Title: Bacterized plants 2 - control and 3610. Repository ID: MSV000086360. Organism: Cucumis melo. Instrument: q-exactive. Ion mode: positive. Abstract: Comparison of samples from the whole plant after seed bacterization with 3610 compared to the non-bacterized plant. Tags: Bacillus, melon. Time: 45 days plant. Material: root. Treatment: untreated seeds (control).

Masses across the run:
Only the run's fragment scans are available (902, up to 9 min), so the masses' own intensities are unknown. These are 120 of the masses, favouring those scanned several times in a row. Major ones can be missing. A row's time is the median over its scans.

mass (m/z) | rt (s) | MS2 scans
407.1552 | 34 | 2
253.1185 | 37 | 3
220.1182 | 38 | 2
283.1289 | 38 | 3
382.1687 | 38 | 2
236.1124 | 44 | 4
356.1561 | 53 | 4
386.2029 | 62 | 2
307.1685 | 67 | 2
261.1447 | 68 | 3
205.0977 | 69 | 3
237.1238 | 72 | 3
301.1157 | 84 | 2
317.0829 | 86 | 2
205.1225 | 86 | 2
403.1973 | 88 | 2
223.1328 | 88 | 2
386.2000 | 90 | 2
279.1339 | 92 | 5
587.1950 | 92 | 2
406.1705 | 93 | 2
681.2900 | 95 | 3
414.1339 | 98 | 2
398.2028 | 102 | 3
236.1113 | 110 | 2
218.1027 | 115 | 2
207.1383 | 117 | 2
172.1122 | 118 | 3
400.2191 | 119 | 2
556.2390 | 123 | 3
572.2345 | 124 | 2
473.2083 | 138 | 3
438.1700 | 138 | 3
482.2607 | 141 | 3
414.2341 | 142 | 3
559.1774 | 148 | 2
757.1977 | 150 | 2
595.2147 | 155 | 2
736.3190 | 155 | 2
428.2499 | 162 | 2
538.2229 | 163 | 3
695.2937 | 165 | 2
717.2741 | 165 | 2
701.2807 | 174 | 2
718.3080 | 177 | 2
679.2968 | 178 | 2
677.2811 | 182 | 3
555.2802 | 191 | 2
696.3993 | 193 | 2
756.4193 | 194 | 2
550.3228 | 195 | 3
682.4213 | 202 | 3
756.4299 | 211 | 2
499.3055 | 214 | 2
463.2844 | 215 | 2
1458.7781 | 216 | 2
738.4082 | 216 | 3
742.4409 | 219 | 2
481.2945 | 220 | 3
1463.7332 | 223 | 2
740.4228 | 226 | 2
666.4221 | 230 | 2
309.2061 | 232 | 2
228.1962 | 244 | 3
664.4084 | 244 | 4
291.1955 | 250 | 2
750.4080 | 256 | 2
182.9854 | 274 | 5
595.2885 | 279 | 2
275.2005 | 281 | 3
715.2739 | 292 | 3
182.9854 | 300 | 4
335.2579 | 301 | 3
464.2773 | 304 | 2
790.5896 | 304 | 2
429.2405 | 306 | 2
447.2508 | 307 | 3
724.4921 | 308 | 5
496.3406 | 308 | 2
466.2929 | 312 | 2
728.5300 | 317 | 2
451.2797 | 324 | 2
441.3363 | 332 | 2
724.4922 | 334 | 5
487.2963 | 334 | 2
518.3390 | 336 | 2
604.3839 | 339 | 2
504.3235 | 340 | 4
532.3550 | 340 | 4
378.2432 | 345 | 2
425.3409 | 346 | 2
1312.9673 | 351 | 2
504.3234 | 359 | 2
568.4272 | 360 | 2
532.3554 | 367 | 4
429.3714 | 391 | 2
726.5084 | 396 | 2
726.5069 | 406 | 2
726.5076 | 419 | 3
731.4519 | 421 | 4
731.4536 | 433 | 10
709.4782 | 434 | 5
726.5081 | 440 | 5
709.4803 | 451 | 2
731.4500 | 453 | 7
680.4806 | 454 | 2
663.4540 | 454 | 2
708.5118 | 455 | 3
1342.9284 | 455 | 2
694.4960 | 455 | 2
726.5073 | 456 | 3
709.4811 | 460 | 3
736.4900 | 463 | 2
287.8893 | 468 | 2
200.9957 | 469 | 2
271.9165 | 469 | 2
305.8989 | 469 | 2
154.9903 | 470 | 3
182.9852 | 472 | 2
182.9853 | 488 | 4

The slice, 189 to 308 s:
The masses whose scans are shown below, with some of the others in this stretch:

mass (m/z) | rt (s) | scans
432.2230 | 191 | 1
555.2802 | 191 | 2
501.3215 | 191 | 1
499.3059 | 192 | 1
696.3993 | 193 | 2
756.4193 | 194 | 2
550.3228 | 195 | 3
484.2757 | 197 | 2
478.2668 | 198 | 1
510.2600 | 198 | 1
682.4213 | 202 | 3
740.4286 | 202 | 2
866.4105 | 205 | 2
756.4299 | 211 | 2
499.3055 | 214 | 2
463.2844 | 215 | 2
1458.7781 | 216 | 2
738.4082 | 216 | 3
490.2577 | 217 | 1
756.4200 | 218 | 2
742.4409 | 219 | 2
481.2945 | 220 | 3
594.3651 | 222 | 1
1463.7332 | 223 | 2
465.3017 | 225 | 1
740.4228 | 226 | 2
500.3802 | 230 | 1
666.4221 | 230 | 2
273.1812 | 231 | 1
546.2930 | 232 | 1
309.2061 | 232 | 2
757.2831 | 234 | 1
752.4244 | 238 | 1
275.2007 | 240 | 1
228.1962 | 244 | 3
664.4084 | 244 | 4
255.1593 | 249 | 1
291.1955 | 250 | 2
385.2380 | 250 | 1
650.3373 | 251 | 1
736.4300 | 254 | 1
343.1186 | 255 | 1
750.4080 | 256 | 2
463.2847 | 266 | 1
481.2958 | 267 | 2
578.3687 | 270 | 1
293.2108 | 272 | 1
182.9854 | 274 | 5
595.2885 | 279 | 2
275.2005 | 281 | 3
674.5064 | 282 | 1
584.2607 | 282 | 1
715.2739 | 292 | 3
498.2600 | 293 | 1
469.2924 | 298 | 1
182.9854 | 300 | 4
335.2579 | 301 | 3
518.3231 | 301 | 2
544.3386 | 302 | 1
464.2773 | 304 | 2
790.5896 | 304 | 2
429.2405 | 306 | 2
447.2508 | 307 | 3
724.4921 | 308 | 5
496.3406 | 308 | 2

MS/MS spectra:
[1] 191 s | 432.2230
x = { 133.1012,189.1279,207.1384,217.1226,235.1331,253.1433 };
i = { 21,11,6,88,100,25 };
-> Likely formula C20H30O9 ([M+NH4]+, ion C20H34NO9+). (p = 0.70).
Fragment ions:
  253.1433 C14H21O4+
  235.1331 C14H19O3+
  217.1226 C14H17O2+
  207.1384 C13H19O2+
  189.1279 C13H17O+
  133.1012 C10H13+

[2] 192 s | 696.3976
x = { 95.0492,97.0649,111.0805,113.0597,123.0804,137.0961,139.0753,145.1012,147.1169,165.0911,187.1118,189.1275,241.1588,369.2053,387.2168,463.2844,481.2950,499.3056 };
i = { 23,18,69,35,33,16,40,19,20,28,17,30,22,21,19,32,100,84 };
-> Likely formula C36H54O12 ([M+NH4]+, ion C36H58NO12+). (p = 0.96). Likely class: Steroids and steroid derivatives.
Ranked candidates for C36H54O12 [M+NH4]+:
  arvenin III, CC(C)(O)C=CC(=O)C(C)(O)C1C(O)CC2(C)C3CC=C4C(CC(OC5OC(CO)C(O)C(O)C5O)C(=O)C4(C)C)C3(C)C(=O)CC12C 0.12
  not listed 0.88
Fragment ions:
  499.3056 C30H43O6+
  387.2168 C23H31O5+
  369.2053 C23H29O4+
  241.1588 C17H21O+
  189.1275 C13H17O+
  187.1118 C13H15O+
  165.0911 C10H13O2+
  147.1169 C11H15+
  145.1012 C11H13+
  139.0753 C8H11O2+
  137.0961 C9H13O+
  123.0804 C8H11O+
  113.0597 C6H9O2+
  111.0805 C7H11O+
  97.0649 C6H9O+
  95.0492 C6H7O+

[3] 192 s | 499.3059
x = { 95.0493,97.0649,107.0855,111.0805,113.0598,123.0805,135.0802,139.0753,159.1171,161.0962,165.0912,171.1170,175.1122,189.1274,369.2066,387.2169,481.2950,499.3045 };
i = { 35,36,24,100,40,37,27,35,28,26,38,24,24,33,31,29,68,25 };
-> The ion is C30H43O6+. (p = 1.00). Likely class: Steroids and steroid derivatives.
Fragment ions:
  499.3045 C30H43O6+ (precursor)
  481.2950 C30H41O5+
  387.2169 C23H31O5+
  369.2066 C23H29O4+
  189.1274 C13H17O+
  175.1122 C12H15O+
  171.1170 C13H15+
  165.0912 C10H13O2+
  161.0962 C11H13O+
  159.1171 C12H15+
  139.0753 C8H11O2+
  135.0802 C9H11O+
  123.0805 C8H11O+
  113.0598 C6H9O2+
  111.0805 C7H11O+
  107.0855 C8H11+
  97.0649 C6H9O+
  95.0493 C6H7O+

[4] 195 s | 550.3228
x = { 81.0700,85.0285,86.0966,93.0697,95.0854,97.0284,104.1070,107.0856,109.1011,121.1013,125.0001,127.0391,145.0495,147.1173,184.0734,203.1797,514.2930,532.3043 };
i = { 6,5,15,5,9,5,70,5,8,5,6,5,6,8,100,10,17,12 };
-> By mass alone: 147.1173 C11H15+, 121.1013 C9H13+, 109.1011 C8H13+, 107.0856 C8H11+, 104.1070 C5H14NO+, 95.0854 C7H11+, 86.0966 C5H12N+, 85.0285 C4H5O2+, 81.0700 C6H9+.

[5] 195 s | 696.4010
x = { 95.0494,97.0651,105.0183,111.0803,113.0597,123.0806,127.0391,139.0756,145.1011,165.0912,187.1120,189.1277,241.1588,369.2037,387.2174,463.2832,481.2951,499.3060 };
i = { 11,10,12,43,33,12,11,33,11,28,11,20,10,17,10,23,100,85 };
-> The ion is C36H58NO12+. (p = 1.00). Likely class: Steroids and steroid derivatives.
Fragment ions:
  499.3060 C30H43O6+
  387.2174 C23H31O5+
  241.1588 C17H21O+
  189.1277 C13H17O+
  187.1120 C13H15O+
  165.0912 C10H13O2+
  145.1011 C11H13+
  139.0756 C8H11O2+
  127.0391 C6H7O3+
  123.0806 C8H11O+
  113.0597 C6H9O2+
  111.0803 C7H11O+
  105.0183 C3H5O4+
  97.0651 C6H9O+
  95.0494 C6H7O+

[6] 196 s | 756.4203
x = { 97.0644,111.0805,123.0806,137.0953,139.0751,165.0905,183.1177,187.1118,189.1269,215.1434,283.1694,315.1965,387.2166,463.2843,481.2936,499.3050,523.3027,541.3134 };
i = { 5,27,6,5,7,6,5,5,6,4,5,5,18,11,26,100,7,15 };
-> Likely formula C38H58O14 ([M+NH4]+, ion C38H62NO14+). (p = 0.77). Likely class: Steroids and steroid derivatives.
Fragment ions:
  499.3050 C30H43O6+
  387.2166 C23H31O5+
  315.1965 C20H27O3+
  283.1694 C19H23O2+
  215.1434 C15H19O+
  189.1269 C13H17O+
  187.1118 C13H15O+
  183.1177 C14H15+
  165.0905 C10H13O2+
  139.0751 C8H11O2+
  137.0953 C9H13O+
  123.0806 C8H11O+
  111.0805 C7H11O+
  97.0644 C6H9O+

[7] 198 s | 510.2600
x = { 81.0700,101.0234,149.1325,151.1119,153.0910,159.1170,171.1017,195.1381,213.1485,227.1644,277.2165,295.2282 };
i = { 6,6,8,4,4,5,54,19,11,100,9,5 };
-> By mass alone: 159.1170 C12H15+, 149.1325 C11H17+, 101.0234 C4H5O3+, 81.0700 C6H9+. Candidate ion formulas, none certain: C26H41NO7P+ 0.15.

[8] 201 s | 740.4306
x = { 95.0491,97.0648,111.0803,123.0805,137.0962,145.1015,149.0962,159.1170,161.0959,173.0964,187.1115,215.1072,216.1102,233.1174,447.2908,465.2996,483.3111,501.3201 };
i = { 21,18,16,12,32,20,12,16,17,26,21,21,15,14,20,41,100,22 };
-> By mass alone: 159.1170 C12H15+, 145.1015 C11H13+.

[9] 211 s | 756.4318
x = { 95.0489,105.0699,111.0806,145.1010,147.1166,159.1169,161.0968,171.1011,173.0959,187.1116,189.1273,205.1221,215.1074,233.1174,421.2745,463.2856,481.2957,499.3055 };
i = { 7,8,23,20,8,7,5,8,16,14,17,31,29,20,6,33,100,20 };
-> By mass alone: 159.1169 C12H15+, 147.1166 C11H15+, 145.1010 C11H13+, 105.0699 C8H9+. Candidate ion formulas, none certain: C42H62NO11+ 0.27.

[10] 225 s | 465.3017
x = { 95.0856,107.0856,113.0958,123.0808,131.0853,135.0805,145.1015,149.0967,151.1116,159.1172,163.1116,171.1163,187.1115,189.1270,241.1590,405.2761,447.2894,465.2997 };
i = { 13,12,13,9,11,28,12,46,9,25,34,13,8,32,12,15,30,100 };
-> Best ion formula, uncertain: C30H41O4+. (p = 0.54).
Fragment ions:
  465.2997 C30H41O4+ (precursor)
  447.2894 C30H39O3+
  241.1590 C17H21O+
  189.1270 C13H17O+
  187.1115 C13H15O+
  171.1163 C13H15+
  163.1116 C11H15O+
  159.1172 C12H15+
  151.1116 C10H15O+
  149.0967 C10H13O+
  145.1015 C11H13+
  135.0805 C9H11O+
  131.0853 C10H11+
  123.0808 C8H11O+
  113.0958 C7H13O+
  107.0856 C8H11+
  95.0856 C7H11+

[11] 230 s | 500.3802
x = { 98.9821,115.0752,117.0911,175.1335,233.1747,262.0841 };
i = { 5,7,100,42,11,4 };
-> Likely PPG (8), CC(O)COC(C)COC(C)COC(C)COC(C)COC(C)COC(C)COC(C)CO (C24H50O9, [M+NH4]+). (p = 0.76).
Ranked candidates for C24H50O9 [M+NH4]+:
  PPG (8), CC(O)COC(C)COC(C)COC(C)COC(C)COC(C)COC(C)COC(C)CO 0.76
  OCCCOCCCOCCCOCCCOCCCOCCCOCCCOCCCO 0.05
  CC(O)COC(C)COC(C)COC(C)COCC(C)OCC(C)OCC(C)OCC(C)O 0.04
  not listed 0.15
Fragment ions:
  233.1747 C12H25O4+
  175.1335 C9H19O3+
  117.0911 C6H13O2+
  115.0752 C6H11O2+

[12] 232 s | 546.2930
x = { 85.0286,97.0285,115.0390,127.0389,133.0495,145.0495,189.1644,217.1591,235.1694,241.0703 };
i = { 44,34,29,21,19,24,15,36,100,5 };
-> Likely formula C26H40O11 ([M+NH4]+, ion C26H44NO11+). (p = 0.77). Likely class: Prenol lipids.
Fragment ions:
  241.0703 C11H13O6+
  235.1694 C15H23O2+
  217.1591 C15H21O+
  189.1644 C14H21+
  145.0495 C6H9O4+
  133.0495 C5H9O4+
  127.0389 C6H7O3+
  115.0390 C5H7O3+
  97.0285 C5H5O2+
  85.0286 C4H5O2+

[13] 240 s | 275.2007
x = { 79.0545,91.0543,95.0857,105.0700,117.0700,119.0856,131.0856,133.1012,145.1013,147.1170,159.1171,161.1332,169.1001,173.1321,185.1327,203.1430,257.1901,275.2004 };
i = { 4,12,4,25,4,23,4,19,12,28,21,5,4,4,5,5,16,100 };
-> The ion is C18H27O2+. (p = 1.00). Likely class: Fatty Acyls.
Fragment ions:
  275.2004 C18H27O2+ (precursor)
  257.1901 C18H25O+
  203.1430 C14H19O+
  185.1327 C14H17+
  173.1321 C13H17+
  161.1332 C12H17+
  159.1171 C12H15+
  147.1170 C11H15+
  145.1013 C11H13+
  133.1012 C10H13+
  131.0856 C10H11+
  119.0856 C9H11+
  117.0700 C9H9+
  105.0700 C8H9+
  95.0857 C7H11+
  91.0543 C7H7+
  79.0545 C6H7+

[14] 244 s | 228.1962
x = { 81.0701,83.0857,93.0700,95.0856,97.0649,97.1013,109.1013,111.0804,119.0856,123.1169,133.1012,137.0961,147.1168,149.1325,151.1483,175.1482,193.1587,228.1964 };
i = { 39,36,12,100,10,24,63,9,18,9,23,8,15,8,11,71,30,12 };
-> The ion is C13H26NO2+. (p = 1.00). Likely class: Fatty Acyls.
Fragment ions:
  228.1964 C13H26NO2+ (precursor)
  193.1587 C13H21O+
  175.1482 C13H19+
  151.1483 C11H19+
  149.1325 C11H17+
  147.1168 C11H15+
  133.1012 C10H13+
  123.1169 C9H15+
  119.0856 C9H11+
  111.0804 C7H11O+
  109.1013 C8H13+
  97.1013 C7H13+
  97.0649 C6H9O+
  95.0856 C7H11+
  93.0700 C7H9+
  83.0857 C6H11+
  81.0701 C6H9+

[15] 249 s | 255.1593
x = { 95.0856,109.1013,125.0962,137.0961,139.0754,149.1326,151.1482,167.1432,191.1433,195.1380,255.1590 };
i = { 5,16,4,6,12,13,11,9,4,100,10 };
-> The ion is C14H23O4+. (p = 0.99).
Fragment ions:
  255.1590 C14H23O4+ (precursor)
  195.1380 C12H19O2+
  191.1433 C13H19O+
  167.1432 C11H19O+
  151.1482 C11H19+
  149.1326 C11H17+
  139.0754 C8H11O2+
  137.0961 C9H13O+
  125.0962 C8H13O+
  109.1013 C8H13+
  95.0856 C7H11+

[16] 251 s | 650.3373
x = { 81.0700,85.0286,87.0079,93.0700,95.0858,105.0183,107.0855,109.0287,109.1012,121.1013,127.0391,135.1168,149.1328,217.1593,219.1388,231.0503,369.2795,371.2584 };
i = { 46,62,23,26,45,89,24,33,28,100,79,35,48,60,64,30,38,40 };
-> Likely formula C30H48O14 ([M+NH4]+, ion C30H52NO14+). (p = 0.89).
Fragment ions:
  231.0503 C9H11O7+
  219.1388 C14H19O2+
  217.1593 C15H21O+
  149.1328 C11H17+
  135.1168 C10H15+
  127.0391 C6H7O3+
  121.1013 C9H13+
  109.1012 C8H13+
  109.0287 C6H5O2+
  107.0855 C8H11+
  105.0183 C3H5O4+
  95.0858 C7H11+
  93.0700 C7H9+
  87.0079 C3H3O3+
  85.0286 C4H5O2+
  81.0700 C6H9+

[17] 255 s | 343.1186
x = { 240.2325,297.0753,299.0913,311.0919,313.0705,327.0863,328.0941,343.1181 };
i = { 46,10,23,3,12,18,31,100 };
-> Likely formula C19H18O6 ([M+H]+, ion C19H19O6+). (p = 1.00). Likely class: Flavonoids.
Fragment ions:
  343.1181 C19H19O6+ (precursor)
  328.0941 C18H16O6+•
  327.0863 C18H15O6+
  313.0705 C17H13O6+
  311.0919 C18H15O5+
  299.0913 C17H15O5+
  297.0753 C17H13O5+

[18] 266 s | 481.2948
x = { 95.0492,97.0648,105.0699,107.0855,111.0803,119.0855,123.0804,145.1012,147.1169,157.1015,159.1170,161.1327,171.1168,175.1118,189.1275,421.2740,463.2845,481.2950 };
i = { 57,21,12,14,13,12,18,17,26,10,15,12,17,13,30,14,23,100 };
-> The ion is C30H41O5+. (p = 1.00). Likely class: Steroids and steroid derivatives.
Fragment ions:
  481.2950 C30H41O5+ (precursor)
  463.2845 C30H39O4+
  421.2740 C28H37O3+
  189.1275 C13H17O+
  175.1118 C12H15O+
  171.1168 C13H15+
  161.1327 C12H17+
  159.1170 C12H15+
  157.1015 C12H13+
  147.1169 C11H15+
  145.1012 C11H13+
  123.0804 C8H11O+
  119.0855 C9H11+
  111.0803 C7H11O+
  107.0855 C8H11+
  105.0699 C8H9+
  97.0648 C6H9O+
  95.0492 C6H7O+

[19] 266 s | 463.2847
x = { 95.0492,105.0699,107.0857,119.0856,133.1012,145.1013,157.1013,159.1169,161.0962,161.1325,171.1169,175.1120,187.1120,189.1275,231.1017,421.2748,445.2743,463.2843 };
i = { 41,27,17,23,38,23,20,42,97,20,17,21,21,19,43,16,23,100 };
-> The ion is C30H39O4+. (p = 0.90).
Fragment ions:
  463.2843 C30H39O4+ (precursor)
  445.2743 C30H37O3+
  421.2748 C28H37O3+
  231.1017 C14H15O3+
  189.1275 C13H17O+
  187.1120 C13H15O+
  175.1120 C12H15O+
  171.1169 C13H15+
  161.1325 C12H17+
  161.0962 C11H13O+
  159.1169 C12H15+
  157.1013 C12H13+
  145.1013 C11H13+
  133.1012 C10H13+
  119.0856 C9H11+
  107.0857 C8H11+
  105.0699 C8H9+
  95.0492 C6H7O+

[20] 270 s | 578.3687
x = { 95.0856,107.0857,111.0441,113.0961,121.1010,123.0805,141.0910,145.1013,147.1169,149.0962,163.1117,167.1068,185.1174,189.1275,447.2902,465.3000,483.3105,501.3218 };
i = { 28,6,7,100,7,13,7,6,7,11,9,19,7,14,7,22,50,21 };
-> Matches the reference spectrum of Dihydrocucurbitacin b. Formula C32H48O8, ion [M+NH4]+, structure CC(=O)OC(C)(C)CCC(=O)C(C)(O)C1C(O)CC2(C)C3CC=C4C(CC(O)C(=O)C4(C)C)C3(C)C(=O)CC12C. No standard was run, so an isomer is possible.
Fragment ions:
  501.3218 C30H45O6+
  483.3105 C30H43O5+
  465.3000 C30H41O4+
  447.2902 C30H39O3+
  189.1275 C13H17O+
  185.1174 C10H17O3+
  167.1068 C10H15O2+
  163.1117 C11H15O+
  149.0962 C10H13O+
  147.1169 C11H15+
  145.1013 C11H13+
  141.0910 C8H13O2+
  123.0805 C8H11O+
  121.1010 C9H13+
  113.0961 C7H13O+
  111.0441 C6H7O2+
  107.0857 C8H11+
  95.0856 C7H11+

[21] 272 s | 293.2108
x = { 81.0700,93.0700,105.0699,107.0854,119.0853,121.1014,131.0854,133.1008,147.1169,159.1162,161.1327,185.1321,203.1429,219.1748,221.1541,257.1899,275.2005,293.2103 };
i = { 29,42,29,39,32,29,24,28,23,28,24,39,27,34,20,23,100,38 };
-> The ion is C18H29O3+. (p = 1.00).
Fragment ions:
  293.2103 C18H29O3+ (precursor)
  275.2005 C18H27O2+
  257.1899 C18H25O+
  221.1541 C14H21O2+
  219.1748 C15H23O+
  203.1429 C14H19O+
  161.1327 C12H17+
  159.1162 C12H15+
  147.1169 C11H15+
  133.1008 C10H13+
  131.0854 C10H11+
  121.1014 C9H13+
  119.0853 C9H11+
  107.0854 C8H11+
  105.0699 C8H9+
  93.0700 C7H9+
  81.0700 C6H9+

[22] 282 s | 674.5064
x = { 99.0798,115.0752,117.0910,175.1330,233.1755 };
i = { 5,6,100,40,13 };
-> Likely PPG (11), CC(O)COC(C)COC(C)COC(C)COC(C)COC(C)COC(C)COC(C)COC(C)COC(C)COC(C)CO (C33H68O12, [M+NH4]+). (p = 0.70). Likely class: Organooxygen compounds.
Ranked candidates for C33H68O12 [M+NH4]+:
  PPG (11), CC(O)COC(C)COC(C)COC(C)COC(C)COC(C)COC(C)COC(C)COC(C)COC(C)COC(C)CO 0.70
  not listed 0.30
Fragment ions:
  233.1755 C12H25O4+
  175.1330 C9H19O3+
  117.0910 C6H13O2+
  115.0752 C6H11O2+
  99.0798 C6H11O+

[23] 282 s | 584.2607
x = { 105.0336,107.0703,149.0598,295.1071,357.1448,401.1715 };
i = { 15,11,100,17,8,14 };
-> Best ion formula, uncertain: C30H38N3O9+. (p = 0.56).
Fragment ions:
  401.1715 C21H25N2O6+
  357.1448 C19H21N2O5+
  295.1071 C17H15N2O3+
  149.0598 C9H9O2+
  107.0703 C4H11O3+
  105.0336 C7H5O+

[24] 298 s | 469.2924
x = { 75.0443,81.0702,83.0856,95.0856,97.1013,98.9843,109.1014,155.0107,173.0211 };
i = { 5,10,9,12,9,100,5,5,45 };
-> Tentatively the lipid LPG O-16:1 (C22H45O8P, [M+H]+). (p = 0.58).
Fragment ions:
  173.0211 C3H10O6P+
  155.0107 C3H8O5P+
  109.1014 C8H13+
  98.9843 H4O4P+
  97.1013 C7H13+
  95.0856 C7H11+
  83.0856 C6H11+
  81.0702 C6H9+
  75.0443 C3H7O2+

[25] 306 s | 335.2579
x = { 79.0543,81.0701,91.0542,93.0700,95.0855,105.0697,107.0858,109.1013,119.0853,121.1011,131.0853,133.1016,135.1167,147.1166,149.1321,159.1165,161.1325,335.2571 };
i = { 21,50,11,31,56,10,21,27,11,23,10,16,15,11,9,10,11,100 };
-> The ion is C21H35O3+. (p = 1.00).
Fragment ions:
  335.2571 C21H35O3+ (precursor)
  161.1325 C12H17+
  159.1165 C12H15+
  149.1321 C11H17+
  147.1166 C11H15+
  135.1167 C10H15+
  133.1016 C10H13+
  131.0853 C10H11+
  121.1011 C9H13+
  119.0853 C9H11+
  109.1013 C8H13+
  107.0858 C8H11+
  105.0697 C8H9+
  95.0855 C7H11+
  93.0700 C7H9+
  91.0542 C7H7+
  81.0701 C6H9+
  79.0543 C6H7+

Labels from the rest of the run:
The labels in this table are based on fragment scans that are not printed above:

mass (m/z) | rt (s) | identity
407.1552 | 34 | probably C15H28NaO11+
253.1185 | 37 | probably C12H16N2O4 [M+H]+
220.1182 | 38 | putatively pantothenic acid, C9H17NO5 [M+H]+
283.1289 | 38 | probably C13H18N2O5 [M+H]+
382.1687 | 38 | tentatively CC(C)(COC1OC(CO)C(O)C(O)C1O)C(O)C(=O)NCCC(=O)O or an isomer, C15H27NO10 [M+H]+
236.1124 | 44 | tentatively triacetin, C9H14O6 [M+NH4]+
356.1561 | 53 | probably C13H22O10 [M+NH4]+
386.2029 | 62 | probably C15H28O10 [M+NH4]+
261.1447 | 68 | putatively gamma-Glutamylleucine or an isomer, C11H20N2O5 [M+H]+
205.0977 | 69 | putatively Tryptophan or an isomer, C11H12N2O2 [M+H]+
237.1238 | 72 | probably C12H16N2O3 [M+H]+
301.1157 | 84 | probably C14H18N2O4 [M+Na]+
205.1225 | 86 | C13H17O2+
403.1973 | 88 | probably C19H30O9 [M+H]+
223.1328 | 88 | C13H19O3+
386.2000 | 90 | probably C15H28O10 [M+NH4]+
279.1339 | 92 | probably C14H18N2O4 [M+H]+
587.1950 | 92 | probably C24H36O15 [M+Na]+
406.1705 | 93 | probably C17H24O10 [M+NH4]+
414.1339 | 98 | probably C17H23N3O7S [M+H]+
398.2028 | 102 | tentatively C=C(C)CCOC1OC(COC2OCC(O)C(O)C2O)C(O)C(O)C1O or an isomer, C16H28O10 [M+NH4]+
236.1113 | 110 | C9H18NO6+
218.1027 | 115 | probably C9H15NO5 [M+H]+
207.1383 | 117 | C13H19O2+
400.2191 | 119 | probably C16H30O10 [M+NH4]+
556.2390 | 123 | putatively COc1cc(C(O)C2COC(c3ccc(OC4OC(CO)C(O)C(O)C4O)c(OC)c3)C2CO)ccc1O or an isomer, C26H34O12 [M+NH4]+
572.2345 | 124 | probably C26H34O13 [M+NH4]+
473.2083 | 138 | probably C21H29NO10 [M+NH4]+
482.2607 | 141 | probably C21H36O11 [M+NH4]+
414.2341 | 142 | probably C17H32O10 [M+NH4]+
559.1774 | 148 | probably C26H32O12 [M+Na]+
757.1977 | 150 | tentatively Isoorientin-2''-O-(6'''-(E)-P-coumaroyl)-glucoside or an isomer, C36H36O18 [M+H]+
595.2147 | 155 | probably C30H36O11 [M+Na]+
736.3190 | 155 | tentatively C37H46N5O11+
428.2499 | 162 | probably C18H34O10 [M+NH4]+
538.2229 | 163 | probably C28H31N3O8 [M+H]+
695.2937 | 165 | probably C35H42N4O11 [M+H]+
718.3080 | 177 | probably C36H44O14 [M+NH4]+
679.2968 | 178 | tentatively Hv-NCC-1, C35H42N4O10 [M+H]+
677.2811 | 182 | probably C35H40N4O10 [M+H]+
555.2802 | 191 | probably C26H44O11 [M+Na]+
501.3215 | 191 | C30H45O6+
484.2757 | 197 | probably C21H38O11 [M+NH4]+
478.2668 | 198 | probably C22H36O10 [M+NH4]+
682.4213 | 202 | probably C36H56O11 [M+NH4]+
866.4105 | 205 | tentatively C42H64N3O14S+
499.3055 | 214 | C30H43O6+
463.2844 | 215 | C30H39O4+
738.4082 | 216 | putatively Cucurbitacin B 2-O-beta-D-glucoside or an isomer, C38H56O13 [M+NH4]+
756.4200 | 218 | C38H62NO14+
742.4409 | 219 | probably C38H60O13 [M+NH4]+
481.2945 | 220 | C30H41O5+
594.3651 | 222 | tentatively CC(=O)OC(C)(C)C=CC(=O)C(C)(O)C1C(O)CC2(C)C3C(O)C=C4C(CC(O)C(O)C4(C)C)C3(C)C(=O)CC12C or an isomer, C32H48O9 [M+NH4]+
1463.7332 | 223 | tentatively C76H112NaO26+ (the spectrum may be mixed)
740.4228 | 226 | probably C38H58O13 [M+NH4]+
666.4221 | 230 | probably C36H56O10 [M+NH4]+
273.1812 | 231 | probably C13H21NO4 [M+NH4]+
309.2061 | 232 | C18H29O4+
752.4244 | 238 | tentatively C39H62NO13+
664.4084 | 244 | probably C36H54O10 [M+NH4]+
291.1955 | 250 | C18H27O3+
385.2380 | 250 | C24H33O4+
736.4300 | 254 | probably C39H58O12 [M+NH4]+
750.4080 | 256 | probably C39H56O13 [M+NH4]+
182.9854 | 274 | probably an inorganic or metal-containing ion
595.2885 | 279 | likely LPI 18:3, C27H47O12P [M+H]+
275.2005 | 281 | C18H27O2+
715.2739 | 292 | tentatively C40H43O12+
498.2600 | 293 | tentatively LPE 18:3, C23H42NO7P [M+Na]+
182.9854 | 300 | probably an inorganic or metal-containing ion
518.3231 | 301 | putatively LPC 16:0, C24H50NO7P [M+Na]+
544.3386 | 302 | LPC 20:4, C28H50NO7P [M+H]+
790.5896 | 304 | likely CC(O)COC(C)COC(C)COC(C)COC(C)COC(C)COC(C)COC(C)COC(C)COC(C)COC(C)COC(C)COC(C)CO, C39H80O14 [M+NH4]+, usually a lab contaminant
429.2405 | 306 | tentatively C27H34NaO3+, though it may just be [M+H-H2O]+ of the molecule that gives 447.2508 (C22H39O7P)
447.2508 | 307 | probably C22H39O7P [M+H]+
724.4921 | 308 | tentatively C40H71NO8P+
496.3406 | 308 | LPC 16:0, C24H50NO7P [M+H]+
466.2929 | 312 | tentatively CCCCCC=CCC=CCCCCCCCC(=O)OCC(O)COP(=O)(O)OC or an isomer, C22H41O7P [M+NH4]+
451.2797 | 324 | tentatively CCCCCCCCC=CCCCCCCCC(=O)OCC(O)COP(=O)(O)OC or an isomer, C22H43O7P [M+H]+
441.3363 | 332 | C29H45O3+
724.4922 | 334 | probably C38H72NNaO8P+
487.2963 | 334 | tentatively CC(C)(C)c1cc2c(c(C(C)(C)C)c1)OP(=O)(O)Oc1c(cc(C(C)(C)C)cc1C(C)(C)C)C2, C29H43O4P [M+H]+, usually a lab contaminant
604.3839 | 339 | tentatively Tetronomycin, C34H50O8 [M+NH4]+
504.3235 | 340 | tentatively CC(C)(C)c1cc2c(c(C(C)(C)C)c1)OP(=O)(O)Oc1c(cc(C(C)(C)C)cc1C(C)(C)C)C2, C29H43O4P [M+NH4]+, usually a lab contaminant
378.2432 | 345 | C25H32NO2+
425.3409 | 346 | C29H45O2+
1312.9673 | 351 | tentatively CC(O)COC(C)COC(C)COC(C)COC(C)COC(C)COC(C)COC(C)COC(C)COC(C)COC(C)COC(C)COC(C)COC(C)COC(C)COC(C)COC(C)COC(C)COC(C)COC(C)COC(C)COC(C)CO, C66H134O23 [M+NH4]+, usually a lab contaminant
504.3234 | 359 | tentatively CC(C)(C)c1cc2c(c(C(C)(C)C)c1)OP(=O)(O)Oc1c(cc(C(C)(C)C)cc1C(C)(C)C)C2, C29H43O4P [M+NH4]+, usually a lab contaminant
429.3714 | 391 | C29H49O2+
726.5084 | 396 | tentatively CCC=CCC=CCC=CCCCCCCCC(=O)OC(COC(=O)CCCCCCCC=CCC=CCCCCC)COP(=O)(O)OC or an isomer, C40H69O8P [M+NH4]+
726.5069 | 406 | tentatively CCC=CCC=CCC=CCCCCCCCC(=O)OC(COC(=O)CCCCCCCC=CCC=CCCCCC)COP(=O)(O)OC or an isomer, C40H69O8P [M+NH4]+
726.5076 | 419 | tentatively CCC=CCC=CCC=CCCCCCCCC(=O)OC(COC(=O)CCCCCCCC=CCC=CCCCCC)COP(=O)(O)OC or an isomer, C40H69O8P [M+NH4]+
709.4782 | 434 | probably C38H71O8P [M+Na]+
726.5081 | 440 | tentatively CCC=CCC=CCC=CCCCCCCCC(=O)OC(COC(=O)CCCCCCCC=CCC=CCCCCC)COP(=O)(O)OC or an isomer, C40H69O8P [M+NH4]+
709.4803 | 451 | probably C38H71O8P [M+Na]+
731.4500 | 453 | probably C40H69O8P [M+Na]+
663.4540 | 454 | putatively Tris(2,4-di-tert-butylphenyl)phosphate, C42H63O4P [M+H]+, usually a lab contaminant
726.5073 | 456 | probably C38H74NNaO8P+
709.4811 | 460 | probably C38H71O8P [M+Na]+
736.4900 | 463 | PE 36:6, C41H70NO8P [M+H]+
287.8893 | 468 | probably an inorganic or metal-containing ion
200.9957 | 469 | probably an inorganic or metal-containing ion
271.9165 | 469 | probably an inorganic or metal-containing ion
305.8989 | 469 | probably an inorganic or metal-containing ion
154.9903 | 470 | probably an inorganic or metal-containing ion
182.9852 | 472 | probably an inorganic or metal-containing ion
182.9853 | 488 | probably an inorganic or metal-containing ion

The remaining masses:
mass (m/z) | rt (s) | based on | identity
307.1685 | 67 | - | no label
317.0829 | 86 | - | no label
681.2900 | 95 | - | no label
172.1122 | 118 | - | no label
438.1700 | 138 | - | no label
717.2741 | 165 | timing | probably [M+Na]+ of the molecule that gives 695.2937 (C35H42N4O11)
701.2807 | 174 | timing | probably [M+Na]+ of the molecule that gives 679.2968 (tentatively Hv-NCC-1)
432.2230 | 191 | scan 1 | probably C20H30O9 [M+NH4]+
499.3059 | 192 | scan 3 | C30H43O6+
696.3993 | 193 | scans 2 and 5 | probably C36H54O12 [M+NH4]+
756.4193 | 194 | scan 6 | probably C38H58O14 [M+NH4]+
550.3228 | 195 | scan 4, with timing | probably [M+NH4]+ of the molecule that gives 555.2802 (C26H44O11)
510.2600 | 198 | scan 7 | no label
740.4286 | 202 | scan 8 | no label
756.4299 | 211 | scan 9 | no label
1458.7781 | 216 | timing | probably [2M+NH4]+ of the molecule that gives 738.4082 (putatively Cucurbitacin B 2-O-beta-D-glucoside or an isomer)
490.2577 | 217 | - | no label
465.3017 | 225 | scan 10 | tentatively C30H41O4+
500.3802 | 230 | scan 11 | likely PPG (8), C24H50O9 [M+NH4]+, usually a lab contaminant
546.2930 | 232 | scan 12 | probably C26H40O11 [M+NH4]+
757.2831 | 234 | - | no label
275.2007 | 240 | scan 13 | C18H27O2+
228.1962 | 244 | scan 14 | C13H26NO2+
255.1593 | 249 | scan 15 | C14H23O4+
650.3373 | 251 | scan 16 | probably C30H48O14 [M+NH4]+
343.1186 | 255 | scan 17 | probably C19H18O6 [M+H]+
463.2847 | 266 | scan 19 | C30H39O4+
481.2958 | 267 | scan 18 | C30H41O5+
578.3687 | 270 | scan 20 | putatively Dihydrocucurbitacin b, C32H48O8 [M+NH4]+
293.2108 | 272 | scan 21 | C18H29O3+
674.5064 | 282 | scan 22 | likely PPG (11), C33H68O12 [M+NH4]+, usually a lab contaminant
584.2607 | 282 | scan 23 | tentatively C30H38N3O9+
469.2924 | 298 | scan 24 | tentatively LPG O-16:1, C22H45O8P [M+H]+
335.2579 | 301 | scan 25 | C21H35O3+
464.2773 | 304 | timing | probably [M+NH4]+ of the molecule that gives 447.2508 (C22H39O7P)
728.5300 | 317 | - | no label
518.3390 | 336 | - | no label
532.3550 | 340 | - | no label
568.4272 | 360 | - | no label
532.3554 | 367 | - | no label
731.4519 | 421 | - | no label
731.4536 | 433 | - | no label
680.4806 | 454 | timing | probably [M+NH4]+ of the molecule that gives 663.4540 (putatively Tris(2,4-di-tert-butylphenyl)phosphate), usually a lab contaminant
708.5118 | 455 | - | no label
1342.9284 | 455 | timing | probably [2M+NH4]+ of the molecule that gives 663.4540 (putatively Tris(2,4-di-tert-butylphenyl)phosphate), usually a lab contaminant
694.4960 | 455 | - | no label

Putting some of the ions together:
- At 165 s, 2 masses probably come from one molecule, C35H42N4O11: 695.2937 [M+H]+ and 717.2741 [M+Na]+.
- At 178 s, 2 masses probably come from one molecule, tentatively Hv-NCC-1 (C35H42N4O10): 679.2968 [M+H]+ and 701.2807 [M+Na]+.
- At 191 s, 2 masses probably come from one molecule, C26H44O11: 555.2802 [M+Na]+ and 550.3228 [M+NH4]+.
- At 216 s, 2 masses probably come from one molecule, putatively Cucurbitacin B 2-O-beta-D-glucoside or an isomer (C38H56O13): 738.4082 [M+NH4]+ and 1458.7781 [2M+NH4]+.
- At 307 s, 2 masses probably come from one molecule, C22H39O7P: 447.2508 [M+H]+ and 464.2773 [M+NH4]+.
- At 454 s, 3 masses probably come from one molecule, putatively Tris(2,4-di-tert-butylphenyl)phosphate (C42H63O4P), usually a lab contaminant: 663.4540 [M+H]+, 680.4806 [M+NH4]+ and 1342.9284 [2M+NH4]+.